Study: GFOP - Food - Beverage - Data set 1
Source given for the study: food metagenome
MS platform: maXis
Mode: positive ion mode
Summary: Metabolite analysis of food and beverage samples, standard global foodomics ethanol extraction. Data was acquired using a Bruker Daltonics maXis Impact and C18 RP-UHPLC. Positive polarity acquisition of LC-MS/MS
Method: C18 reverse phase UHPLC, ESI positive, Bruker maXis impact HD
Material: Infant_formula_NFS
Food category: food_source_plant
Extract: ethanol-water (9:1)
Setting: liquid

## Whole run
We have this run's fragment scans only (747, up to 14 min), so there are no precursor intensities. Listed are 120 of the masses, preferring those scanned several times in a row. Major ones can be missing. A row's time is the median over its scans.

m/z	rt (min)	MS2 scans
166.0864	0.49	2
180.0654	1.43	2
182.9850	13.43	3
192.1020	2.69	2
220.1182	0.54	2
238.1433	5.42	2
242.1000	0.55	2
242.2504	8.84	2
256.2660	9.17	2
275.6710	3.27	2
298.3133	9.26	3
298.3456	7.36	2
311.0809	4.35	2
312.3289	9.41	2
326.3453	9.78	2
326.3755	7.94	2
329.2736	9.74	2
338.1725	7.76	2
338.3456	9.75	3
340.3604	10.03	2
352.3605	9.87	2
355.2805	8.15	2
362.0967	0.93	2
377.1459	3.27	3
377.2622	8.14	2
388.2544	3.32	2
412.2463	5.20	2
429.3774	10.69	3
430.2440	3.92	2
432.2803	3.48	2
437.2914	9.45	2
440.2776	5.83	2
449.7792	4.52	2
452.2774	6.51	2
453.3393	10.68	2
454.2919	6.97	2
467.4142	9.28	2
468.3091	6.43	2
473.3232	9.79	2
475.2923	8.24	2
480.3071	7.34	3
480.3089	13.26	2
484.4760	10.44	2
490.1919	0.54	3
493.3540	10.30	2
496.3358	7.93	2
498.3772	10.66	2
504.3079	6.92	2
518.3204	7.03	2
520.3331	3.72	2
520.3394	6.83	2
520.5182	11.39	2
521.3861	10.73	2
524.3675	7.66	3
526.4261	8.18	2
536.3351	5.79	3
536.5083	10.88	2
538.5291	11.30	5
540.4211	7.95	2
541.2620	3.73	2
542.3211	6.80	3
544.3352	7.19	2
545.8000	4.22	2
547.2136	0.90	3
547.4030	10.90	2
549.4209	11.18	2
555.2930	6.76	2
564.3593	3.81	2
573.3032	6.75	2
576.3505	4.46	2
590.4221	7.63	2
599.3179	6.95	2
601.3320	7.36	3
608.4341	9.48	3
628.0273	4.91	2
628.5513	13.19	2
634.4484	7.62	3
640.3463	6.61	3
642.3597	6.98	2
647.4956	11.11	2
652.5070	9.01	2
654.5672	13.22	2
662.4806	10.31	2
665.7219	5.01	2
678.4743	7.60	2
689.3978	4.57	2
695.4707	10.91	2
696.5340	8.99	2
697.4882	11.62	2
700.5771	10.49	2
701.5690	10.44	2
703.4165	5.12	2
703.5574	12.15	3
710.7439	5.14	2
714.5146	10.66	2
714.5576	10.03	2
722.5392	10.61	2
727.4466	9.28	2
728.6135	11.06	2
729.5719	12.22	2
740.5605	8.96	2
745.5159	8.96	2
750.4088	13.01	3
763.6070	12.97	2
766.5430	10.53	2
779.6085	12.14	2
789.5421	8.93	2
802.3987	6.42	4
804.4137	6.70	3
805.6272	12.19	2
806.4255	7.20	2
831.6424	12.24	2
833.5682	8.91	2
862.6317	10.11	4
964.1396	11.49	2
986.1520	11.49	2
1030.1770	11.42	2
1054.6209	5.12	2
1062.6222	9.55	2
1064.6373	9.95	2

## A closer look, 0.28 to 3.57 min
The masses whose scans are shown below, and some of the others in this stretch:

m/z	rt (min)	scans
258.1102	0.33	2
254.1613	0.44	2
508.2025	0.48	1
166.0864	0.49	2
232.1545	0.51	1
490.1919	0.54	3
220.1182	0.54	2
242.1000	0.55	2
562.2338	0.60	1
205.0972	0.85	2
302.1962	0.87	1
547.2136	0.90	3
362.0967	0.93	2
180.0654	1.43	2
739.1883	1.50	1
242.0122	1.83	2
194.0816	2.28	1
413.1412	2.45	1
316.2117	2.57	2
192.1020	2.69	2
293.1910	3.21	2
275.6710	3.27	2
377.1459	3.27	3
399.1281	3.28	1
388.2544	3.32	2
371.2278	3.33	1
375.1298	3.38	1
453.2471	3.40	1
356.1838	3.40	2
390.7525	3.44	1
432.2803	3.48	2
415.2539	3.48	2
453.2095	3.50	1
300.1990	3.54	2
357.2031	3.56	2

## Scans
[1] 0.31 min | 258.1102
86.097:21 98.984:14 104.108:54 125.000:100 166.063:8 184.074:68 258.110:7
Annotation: C8H20NO6P, seen as [M+H]+. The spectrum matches Glycero-3-phosphocholine, C(COP(=O)([O-])OCC(O)CO)[N+](C)(C)C (MSI level 2). Class: Lipids and lipid-like molecules > Glycerophospholipids.
Fragment ions:
86.097 = C5H12N+ loss of C3H9O6P
98.984 = H4O4P+ loss of C8H17NO2
104.108 = C5H14NO+ choline
125.000 = C2H6O4P+ loss of C6H15NO2
166.063 = C5H13NO3P+ (*P(=O)([O-])OCC[N+](C)(C)C)
184.074 = C5H15NO4P+ phosphocholine head group
258.110 = precursor

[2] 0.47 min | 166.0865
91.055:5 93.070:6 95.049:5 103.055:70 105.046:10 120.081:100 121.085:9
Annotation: [M+H]+ of Phenylalanine (C9H11NO2); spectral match. NC(Cc1ccccc1)C(=O)O. Class: Organic acids and derivatives > Carboxylic acids and derivatives.
Fragment ions:
91.055 = C7H7+ benzyl/tropylium
93.070 = C7H9+ (*Cc1ccccc1)
95.049 = C6H7O+ loss of C3H5NO
103.055 = C8H7+ loss of CH5NO2
120.081 = C8H10N+ phenylalanine immonium

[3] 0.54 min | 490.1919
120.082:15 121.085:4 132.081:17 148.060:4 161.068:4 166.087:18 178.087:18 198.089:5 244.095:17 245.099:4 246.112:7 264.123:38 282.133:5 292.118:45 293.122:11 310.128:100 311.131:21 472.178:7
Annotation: C21H32NO12+; most likely C21H31NO12 as [M+H]+. No structure assigned. Class: Carboxylic acids and derivatives.
Possible structures for C21H31NO12 [M+H]+ (probability):
O=C(O)C(Cc1ccccc1)NCC1(O)OCC(O)C(OC2OC(CO)C(O)C(O)C2O)C1O: 24%
O=C(O)C(Cc1ccccc1)NCC1(O)OC(CO)C(OC2OC(CO)C(O)C(O)C2O)C1O (in silico): 6%
other: 70%
Fragment ions:
120.082 = C8H10N+
132.081 = C9H10N+
166.087 = C9H12NO2+
178.087 = C10H12NO2+
244.095 = C11H16O6+•
264.123 = C14H18NO4+
282.133 = C14H20NO5+
292.118 = C15H18NO5+ loss of C6H14O7
310.128 = C15H20NO6+ loss of C6H12O6

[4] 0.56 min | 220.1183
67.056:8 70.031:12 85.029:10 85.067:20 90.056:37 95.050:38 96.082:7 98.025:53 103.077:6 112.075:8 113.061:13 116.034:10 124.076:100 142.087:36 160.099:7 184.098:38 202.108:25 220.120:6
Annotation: Tentative: pantothenic acid (C9H17NO5, [M+H]+), CC(C)(CO)C(O)C(=O)NCCC(=O)O, or a close isomer. Class: Organic oxygen compounds / Organooxygen compounds.
Fragment ions:
90.056 = C3H8NO2+ loss of C6H10O3
95.050 = C6H7O+
98.025 = C4H4NO2+
103.077 = C5H11O2+ loss of C4H7NO3
112.075 = C6H10NO+ loss of C3H8O4
113.061 = C6H9O2+ loss of C3H9NO3
116.034 = C4H6NO3+ loss of C5H12O2
124.076 = C7H10NO+
142.087 = C7H12NO2+ loss of C2H6O3
184.098 = C9H14NO3+ loss of 2 H2O
202.108 = C9H16NO4+ loss of H2O
220.120 = precursor

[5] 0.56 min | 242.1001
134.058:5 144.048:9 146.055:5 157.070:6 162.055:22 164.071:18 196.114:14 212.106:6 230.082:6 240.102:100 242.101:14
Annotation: Comes out with scan 4, and the two masses fit one molecule, C9H17NO5, as [M+H]+ there and [M+Na]+ here. So this ion is probably C9H17NNaO5+.

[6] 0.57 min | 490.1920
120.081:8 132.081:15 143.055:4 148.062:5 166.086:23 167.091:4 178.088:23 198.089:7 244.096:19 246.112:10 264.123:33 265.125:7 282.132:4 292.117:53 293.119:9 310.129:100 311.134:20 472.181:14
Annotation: C21H32NO12+; most likely C21H31NO12 as [M+H]+. No structure assigned. Class: Carboxylic acids and derivatives.
Possible structures for C21H31NO12 [M+H]+ (probability):
O=C(O)C(Cc1ccccc1)NCC1(O)OCC(O)C(OC2OC(CO)C(O)C(O)C2O)C1O: 24%
O=C(O)C(Cc1ccccc1)NCC1(O)OC(CO)C(OC2OC(CO)C(O)C(O)C2O)C1O (in silico): 6%
other: 70%
Fragment ions:
120.081 = C8H10N+
132.081 = C9H10N+
166.086 = C9H12NO2+
178.088 = C10H12NO2+
244.096 = C14H14NO3+
246.112 = C14H16NO3+
264.123 = C14H18NO4+
310.129 = C15H20NO6+ loss of C6H12O6
472.181 = C21H30NO11+ loss of H2O

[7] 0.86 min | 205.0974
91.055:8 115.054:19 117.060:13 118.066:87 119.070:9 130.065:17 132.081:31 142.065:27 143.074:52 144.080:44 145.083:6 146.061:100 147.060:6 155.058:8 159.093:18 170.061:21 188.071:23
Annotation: [M+H]+, C11H12N2O2, NC(Cc1c[nH]c2ccccc12)C(=O)O, Tryptophan [level 2]. Class: Organoheterocyclic compounds > Indoles and derivatives.
Fragment ions:
91.055 = C7H7+ loss of C4H6N2O2
115.054 = C9H7+ loss of C2H6N2O2
118.066 = C8H8N+ (*c1c[nH]c2ccccc12)
130.065 = C9H8N+ indolylmethyl (quinolinium)
132.081 = C9H10N+ (*Cc1c[nH]c2ccccc12)
142.065 = C10H8N+ loss of CH5NO2
143.074 = C10H9N+•
146.061 = C9H8NO+ loss of C2H5NO
159.093 = C10H11N2+ tryptophan immonium
170.061 = C11H8NO+ loss of H2O + NH3
188.071 = C11H10NO2+ loss of NH3

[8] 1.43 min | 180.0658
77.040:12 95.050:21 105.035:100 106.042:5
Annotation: Composition C9H10NO3+; not identified further. This scan alone may not settle the call. Some main peaks are unassigned, so the spectrum may be mixed.

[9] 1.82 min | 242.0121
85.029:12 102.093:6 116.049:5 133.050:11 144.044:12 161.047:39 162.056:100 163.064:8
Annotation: C9H8NO5S+; most likely C9H7NO5S as [M+H]+. No structure assigned.
Possible structures for C9H7NO5S [M+H]+ (probability):
(2-oxo-1H-quinolin-8-yl) hydrogen sulfate, O=c1ccc2cccc(OS(=O)(=O)O)c2[nH]1: 24%
(8-hydroxyquinolin-5-yl) hydrogen sulfate, O=S(=O)(O)Oc1ccc(O)c2ncccc12: 10%
2,8-Quinolinediol 2-sulfate, O=S(=O)(O)Oc1ccc2cccc(O)c2n1: 3%
other: 63%
Fragment ions:
85.029 = C4H5O2+ loss of C5H3NO3S
144.044 = C9H6NO+ loss of H2O4S
161.047 = C9H7NO2+•
162.056 = C9H8NO2+ loss of SO3

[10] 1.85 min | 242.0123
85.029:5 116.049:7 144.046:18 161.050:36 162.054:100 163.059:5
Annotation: Best ion formula, uncertain: C9H8NO5S+. This spectrum alone may not be enough to confirm it.

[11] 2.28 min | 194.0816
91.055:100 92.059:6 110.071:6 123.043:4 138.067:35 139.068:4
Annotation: Composition C10H12NO3+; not identified further.
Fragment ions:
91.055 = C7H7+ loss of C3H5NO3

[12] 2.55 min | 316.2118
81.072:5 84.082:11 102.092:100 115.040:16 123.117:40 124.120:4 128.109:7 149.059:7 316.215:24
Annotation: C16H30NO5+; most likely C16H29NO5 as [M+H]+. No structure assigned. Class: Fatty Acyls.
Possible structures for C16H29NO5 [M+H]+ (probability):
COC(=O)CCC(=O)OCCN1C(C)(C)CC(O)CC1(C)C: 11%
CC1(C)CC(OC(=O)CCCC(=O)O)CC(C)(C)N1CCO (in silico): 3%
COC(=O)CCC(=O)OC1CC(C)(C)N(CCO)C(C)(C)C1 (in silico): 3%
other: 83%
Fragment ions:
102.092 = C5H12NO+
115.040 = C5H7O3+
123.117 = C9H15+ loss of C7H15NO5
149.059 = C9H9O2+
316.215 = precursor

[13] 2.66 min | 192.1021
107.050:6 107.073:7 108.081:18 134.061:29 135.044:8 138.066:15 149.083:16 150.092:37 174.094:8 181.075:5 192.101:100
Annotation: Composition C11H14NO2+; not identified further. Class: Pyridines and derivatives.
Fragment ions:
107.050 = C7H7O+ loss of C4H7NO
107.073 = C7H9N+•
108.081 = C7H10N+ loss of C4H4O2
134.061 = C8H8NO+ loss of C3H6O
135.044 = C8H7O2+ loss of C3H7N
149.083 = C9H11NO+•
150.092 = C9H12NO+ loss of C2H2O
192.101 = precursor

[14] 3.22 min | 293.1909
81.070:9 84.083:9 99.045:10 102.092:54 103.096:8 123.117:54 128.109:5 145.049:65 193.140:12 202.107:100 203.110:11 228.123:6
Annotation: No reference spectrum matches. No confident formula. By mass alone: 123.117 C9H15+, 102.092 C5H12NO+, 81.070 C6H9+.

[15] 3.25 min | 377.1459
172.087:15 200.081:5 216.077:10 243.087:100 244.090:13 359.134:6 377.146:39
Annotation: C17H20N4O6, seen as [M+H]+. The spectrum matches Riboflavin, Cc1cc2nc3c(=O)[nH]c(=O)nc-3n(CC(O)C(O)C(O)CO)c2cc1C (MSI level 2). (Organoheterocyclic compounds / Pteridines and derivatives).
Fragment ions:
172.087 = C10H10N3+
377.146 = precursor

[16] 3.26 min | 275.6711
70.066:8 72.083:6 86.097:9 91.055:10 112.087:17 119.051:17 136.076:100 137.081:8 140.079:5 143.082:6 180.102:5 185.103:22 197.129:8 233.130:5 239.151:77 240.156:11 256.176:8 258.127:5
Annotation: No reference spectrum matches. No confident formula.

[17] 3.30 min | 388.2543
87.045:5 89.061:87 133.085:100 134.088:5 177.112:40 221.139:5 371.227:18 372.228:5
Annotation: Best ion formula, uncertain: C16H38NO9+. This scan alone may not settle the call.

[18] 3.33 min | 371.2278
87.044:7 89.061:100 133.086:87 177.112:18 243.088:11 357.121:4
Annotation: Best structure, with high confidence: Octaethylene glycol, OCCOCCOCCOCCOCCOCCOCCOCCO (C16H34O9, [M+H]+). Class: Organooxygen compounds.
Possible structures for C16H34O9 [M+H]+ (probability):
Octaethylene glycol, OCCOCCOCCOCCOCCOCCOCCOCCO: 92%
other: 8%
Fragment ions:
87.044 = C4H7O2+
89.061 = C4H9O2+ (*CCOCCO)
133.086 = C6H13O3+ (*CCOCCOCCO)
177.112 = C8H17O4+ (*CCOCCOCCOCCO)

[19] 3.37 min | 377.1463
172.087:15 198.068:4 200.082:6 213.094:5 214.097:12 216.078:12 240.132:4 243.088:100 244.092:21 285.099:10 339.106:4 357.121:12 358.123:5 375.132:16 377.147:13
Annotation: [M+H]+ of C17H20N4O6; best candidate, uncertain: Riboflavin, Cc1cc2nc3c(=O)[nH]c(=O)nc-3n(CC(O)C(O)C(O)CO)c2cc1C. Class: Pteridines and derivatives.
Possible structures for C17H20N4O6 [M+H]+ (probability):
Riboflavin, Cc1cc2nc3c(=O)[nH]c(=O)nc-3n(CC(O)C(O)C(O)CO)c2cc1C: 66%
Cc1cc2nc3[nH]c(=O)n(CC(O)C(O)C(O)CO)c(=O)c3nc2cc1C: 11%
Cc1cc2nc(-c3nnco3)c(=O)n(CC(O)C(O)C(O)CO)c2cc1C: 6%
Cc1cccc2c1nc1c(=O)n(C)c(=O)nc-1n2CC(O)C(O)C(O)CO: 5%
other: 12%
Fragment ions:
172.087 = C10H10N3+
216.078 = C11H10N3O2+ loss of C6H11NO4
285.099 = C14H13N4O3+ loss of C3H8O3
377.147 = precursor

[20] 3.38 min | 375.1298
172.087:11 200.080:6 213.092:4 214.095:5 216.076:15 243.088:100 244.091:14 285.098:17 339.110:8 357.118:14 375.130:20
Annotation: C17H19N4O6+; most likely C17H18N4O6 as [M+H]+. No structure assigned. Class: Pteridines and derivatives.
Possible structures for C17H18N4O6 [M+H]+ (probability):
Cc1cc2nc3c(=O)[nH]c(=O)nc-3n(CC(O)C(O)C(=O)CO)c2cc1C: 27%
Cc1cc2nc3c(=O)[nH]c(=O)nc-3n(CC3OC(O)C(O)C3O)c2cc1C: 6%
other: 67%
Fragment ions:
172.087 = C10H10N3+
213.092 = C14H13O2+ loss of C3H6N4O4
216.076 = C11H10N3O2+ loss of C6H9NO4
285.098 = C14H13N4O3+ loss of C3H6O3
339.110 = C17H15N4O4+ loss of 2 H2O
375.130 = precursor

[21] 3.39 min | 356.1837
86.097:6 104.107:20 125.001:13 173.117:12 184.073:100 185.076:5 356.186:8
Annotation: Likely the lipid LPC 6:0 (C14H30NO7P, [M+H]+).
Fragment ions:
86.097 = C5H12N+
104.107 = C5H14NO+
125.001 = C2H6O4P+
173.117 = C9H17O3+ loss of C5H14NO4P
184.073 = C5H15NO4P+ loss of C9H16O3
356.186 = precursor

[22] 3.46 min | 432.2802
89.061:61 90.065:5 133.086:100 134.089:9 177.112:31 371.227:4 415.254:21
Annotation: [M+NH4]+ of C18H38O10, probably Nonaethylene glycol, OCCOCCOCCOCCOCCOCCOCCOCCOCCO. This scan alone may not settle the call.
Possible structures for C18H38O10 [M+NH4]+ (probability):
Nonaethylene glycol, OCCOCCOCCOCCOCCOCCOCCOCCOCCO: 70%
other: 30%
Fragment ions:
133.086 = C6H13O3+ (*CCOCCOCCO)
371.227 = C16H35O9+ (*OCCOCCOCCOCCOCCOCCOCCOCCO)
415.254 = C18H39O10+ loss of NH3

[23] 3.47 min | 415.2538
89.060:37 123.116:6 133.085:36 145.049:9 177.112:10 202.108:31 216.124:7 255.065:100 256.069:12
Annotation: Elutes with scan 22, and the two masses fit one molecule, C18H38O10, as [M+NH4]+ there and [M+H]+ here. So this ion is probably C18H39O10+.

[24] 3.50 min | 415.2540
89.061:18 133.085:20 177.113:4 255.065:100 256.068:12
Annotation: Elutes with scan 22, and the two masses fit one molecule, C18H38O10, as [M+NH4]+ there and [M+H]+ here. So this ion is probably C18H39O10+.

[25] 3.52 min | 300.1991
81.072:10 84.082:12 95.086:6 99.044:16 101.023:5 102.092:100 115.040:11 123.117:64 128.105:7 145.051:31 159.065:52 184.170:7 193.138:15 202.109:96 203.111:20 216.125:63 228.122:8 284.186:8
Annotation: Probably not a sample metabolite as such: magnesium adduct ion, MgC12H31NO4Na+.

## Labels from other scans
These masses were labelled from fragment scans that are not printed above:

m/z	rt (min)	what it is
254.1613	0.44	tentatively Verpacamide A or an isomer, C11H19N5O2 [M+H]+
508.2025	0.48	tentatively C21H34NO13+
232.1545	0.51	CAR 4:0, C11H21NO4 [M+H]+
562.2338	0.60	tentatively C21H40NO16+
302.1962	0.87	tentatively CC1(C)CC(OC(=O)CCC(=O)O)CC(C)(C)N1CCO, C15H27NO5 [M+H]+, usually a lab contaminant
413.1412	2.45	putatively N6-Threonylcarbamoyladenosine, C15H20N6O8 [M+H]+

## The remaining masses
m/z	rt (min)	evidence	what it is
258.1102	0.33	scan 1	putatively Glycero-3-phosphocholine, C8H20NO6P [M+H]+
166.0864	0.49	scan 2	putatively Phenylalanine, C9H11NO2 [M+H]+
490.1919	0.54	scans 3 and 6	probably C21H31NO12 [M+H]+
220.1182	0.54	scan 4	tentatively pantothenic acid or an isomer, C9H17NO5 [M+H]+
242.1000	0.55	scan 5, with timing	probably [M+Na]+ of the molecule that gives 220.1182 (tentatively pantothenic acid or an isomer)
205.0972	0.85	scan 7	putatively Tryptophan, C11H12N2O2 [M+H]+
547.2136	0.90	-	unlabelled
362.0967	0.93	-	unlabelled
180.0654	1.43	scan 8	probably C9H10NO3+ (the spectrum may be mixed)
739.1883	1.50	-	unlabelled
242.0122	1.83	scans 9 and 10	probably C9H7NO5S [M+H]+
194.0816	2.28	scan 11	C10H12NO3+
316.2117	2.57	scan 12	probably C16H29NO5 [M+H]+
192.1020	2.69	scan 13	C11H14NO2+
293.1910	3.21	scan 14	unlabelled
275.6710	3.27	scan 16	unlabelled
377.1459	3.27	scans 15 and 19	putatively Riboflavin, C17H20N4O6 [M+H]+
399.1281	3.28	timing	probably [M+Na]+ of the molecule that gives 377.1459 (putatively Riboflavin)
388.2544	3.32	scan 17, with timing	probably [M+NH4]+ of the molecule that gives 371.2278 (Octaethylene glycol), usually a lab contaminant
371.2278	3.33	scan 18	Octaethylene glycol, C16H34O9 [M+H]+, usually a lab contaminant
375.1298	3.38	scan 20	probably C17H18N4O6 [M+H]+
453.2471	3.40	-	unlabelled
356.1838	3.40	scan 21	likely LPC 6:0, C14H30NO7P [M+H]+
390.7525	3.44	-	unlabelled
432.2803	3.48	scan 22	likely Nonaethylene glycol, C18H38O10 [M+NH4]+, usually a lab contaminant
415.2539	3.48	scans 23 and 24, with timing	probably [M+H]+ of the molecule that gives 432.2803 (likely Nonaethylene glycol), usually a lab contaminant
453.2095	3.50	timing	probably [M+K]+ of the molecule that gives 432.2803 (likely Nonaethylene glycol), usually a lab contaminant
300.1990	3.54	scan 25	probably a magnesium adduct ion
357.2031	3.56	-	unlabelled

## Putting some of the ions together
- At 0.54 min, 2 masses probably come from one molecule, tentatively pantothenic acid or an isomer (C9H17NO5): 220.1182 [M+H]+ and 242.1000 [M+Na]+.
- At 3.27 min, 2 masses probably come from one molecule, putatively Riboflavin (C17H20N4O6): 377.1459 [M+H]+ and 399.1281 [M+Na]+.
- At 3.33 min, 2 masses probably come from one molecule, Octaethylene glycol (C16H34O9), usually a lab contaminant: 371.2278 [M+H]+ and 388.2544 [M+NH4]+.
- At 3.48 min, 3 masses probably come from one molecule, likely Nonaethylene glycol (C18H38O10), usually a lab contaminant: 432.2803 [M+NH4]+, 415.2539 [M+H]+ and 453.2095 [M+K]+.